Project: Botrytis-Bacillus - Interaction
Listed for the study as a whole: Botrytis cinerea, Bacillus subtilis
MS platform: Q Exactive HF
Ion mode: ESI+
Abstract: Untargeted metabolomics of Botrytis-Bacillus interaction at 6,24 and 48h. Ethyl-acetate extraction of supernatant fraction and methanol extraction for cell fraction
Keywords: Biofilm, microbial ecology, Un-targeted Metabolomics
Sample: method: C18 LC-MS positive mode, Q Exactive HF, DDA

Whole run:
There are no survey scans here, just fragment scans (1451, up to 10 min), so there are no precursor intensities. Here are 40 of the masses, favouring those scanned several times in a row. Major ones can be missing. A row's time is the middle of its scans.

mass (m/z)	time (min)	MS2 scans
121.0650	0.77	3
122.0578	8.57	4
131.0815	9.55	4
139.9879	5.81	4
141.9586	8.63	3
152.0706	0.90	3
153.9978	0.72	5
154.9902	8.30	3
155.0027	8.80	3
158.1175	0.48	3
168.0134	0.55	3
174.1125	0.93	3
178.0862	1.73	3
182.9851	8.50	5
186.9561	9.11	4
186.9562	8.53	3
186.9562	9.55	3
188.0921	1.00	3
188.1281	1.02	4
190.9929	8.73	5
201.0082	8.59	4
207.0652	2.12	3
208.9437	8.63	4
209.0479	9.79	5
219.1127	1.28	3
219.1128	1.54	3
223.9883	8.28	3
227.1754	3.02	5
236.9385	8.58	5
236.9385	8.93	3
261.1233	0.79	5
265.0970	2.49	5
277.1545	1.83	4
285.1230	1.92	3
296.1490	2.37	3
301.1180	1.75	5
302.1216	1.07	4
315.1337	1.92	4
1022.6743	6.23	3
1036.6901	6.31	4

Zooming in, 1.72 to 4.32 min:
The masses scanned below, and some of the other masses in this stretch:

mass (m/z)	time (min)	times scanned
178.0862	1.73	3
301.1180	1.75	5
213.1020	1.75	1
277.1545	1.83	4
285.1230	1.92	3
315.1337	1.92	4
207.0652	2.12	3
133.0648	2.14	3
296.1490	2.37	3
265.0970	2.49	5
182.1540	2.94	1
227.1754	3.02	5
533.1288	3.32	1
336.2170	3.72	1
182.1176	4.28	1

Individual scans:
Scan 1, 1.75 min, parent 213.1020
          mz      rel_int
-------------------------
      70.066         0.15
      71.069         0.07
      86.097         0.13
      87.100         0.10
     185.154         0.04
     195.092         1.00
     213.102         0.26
Best ion formula, uncertain: C13H13N2O+. The call may need more than this one scan. (p = 0.78).
Candidates for C13H12N2O [M+H]+, with the chance of each: Cordysinin C, CC(O)c1nccc2c1[nH]c1ccccc12 (0.12) | 2-(9H-beta-Carbolin-1-yl)ethanol, OCCc1nccc2c1[nH]c1ccccc12 (0.04) | not listed (0.84)
Fragment ions: 70.066 = C4H8N+ | 195.092 = C13H11N2+ | 213.102 = C13H13N2O+ (precursor)

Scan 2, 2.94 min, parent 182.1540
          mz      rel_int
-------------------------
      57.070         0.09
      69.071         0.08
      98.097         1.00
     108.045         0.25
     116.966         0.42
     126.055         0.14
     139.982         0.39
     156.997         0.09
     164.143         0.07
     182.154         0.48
Ion formula C11H20NO+; adduct and structure open. Possibly formed in the source.

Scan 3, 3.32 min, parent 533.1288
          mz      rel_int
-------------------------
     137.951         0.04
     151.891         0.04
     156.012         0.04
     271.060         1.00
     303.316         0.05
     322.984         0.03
Best ion formula, uncertain: C25H25O13+. (p = 0.83).
Candidates, with the chance of each: O=C(O)CCC(=O)OCC1OC(Oc2cc3c(O)cc(O)cc3[o+]c2-c2ccc(O)cc2)C(O)C(O)C1O as [M]+ (0.17) | O=C(O)CCC(=O)OCC1OC(Oc2cc(O)c3c(=O)c(-c4ccc(O)cc4)coc3c2)C(O)C(O)C1O as [M+H]+ (0.06) | not listed (0.77)
Fragment ions: 271.060 = C15H11O5+

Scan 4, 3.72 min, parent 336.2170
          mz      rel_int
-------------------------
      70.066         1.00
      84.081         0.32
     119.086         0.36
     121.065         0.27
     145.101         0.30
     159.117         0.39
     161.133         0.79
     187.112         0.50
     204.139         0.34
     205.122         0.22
C19H30NO4+; most likely C19H29NO4 as [M+H]+. No structure assigned. (p = 0.81).
Fragment ions: 70.066 = C4H8N+ | 84.081 = C5H10N+ | 119.086 = C9H11+ | 121.065 = C8H9O+ | 145.101 = C11H13+ | 159.117 = C12H15+ | 161.133 = C12H17+ | 187.112 = C13H15O+ | 204.139 = C13H18NO+ | 205.122 = C13H17O2+

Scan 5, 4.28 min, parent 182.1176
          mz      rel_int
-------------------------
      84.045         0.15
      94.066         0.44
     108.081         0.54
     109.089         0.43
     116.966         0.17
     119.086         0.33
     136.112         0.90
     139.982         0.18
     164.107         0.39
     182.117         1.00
C10H16NO2+; most likely C10H15NO2 as [M+H]+. No structure assigned. (p = 0.81).
Fragment ions: 84.045 = C4H6NO+ | 94.066 = C6H8N+ | 108.081 = C7H10N+ | 119.086 = C9H11+ | 136.112 = C9H14N+ | 164.107 = C10H14NO+ | 182.117 = C10H16NO2+ (precursor)

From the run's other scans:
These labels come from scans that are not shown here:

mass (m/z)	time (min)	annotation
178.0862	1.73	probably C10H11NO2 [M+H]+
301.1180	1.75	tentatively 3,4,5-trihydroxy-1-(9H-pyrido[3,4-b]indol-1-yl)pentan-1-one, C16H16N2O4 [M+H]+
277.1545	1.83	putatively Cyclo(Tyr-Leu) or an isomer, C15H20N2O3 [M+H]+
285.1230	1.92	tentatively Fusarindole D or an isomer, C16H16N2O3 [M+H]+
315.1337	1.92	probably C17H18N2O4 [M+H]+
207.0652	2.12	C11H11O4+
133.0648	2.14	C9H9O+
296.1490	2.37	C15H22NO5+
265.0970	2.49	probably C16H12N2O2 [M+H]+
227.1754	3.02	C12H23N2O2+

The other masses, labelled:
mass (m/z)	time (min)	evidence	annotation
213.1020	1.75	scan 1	tentatively C13H13N2O+
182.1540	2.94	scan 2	probably C11H20NO+
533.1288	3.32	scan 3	tentatively C25H25O13+
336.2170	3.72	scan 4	probably C19H29NO4 [M+H]+
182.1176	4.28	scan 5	probably C10H15NO2 [M+H]+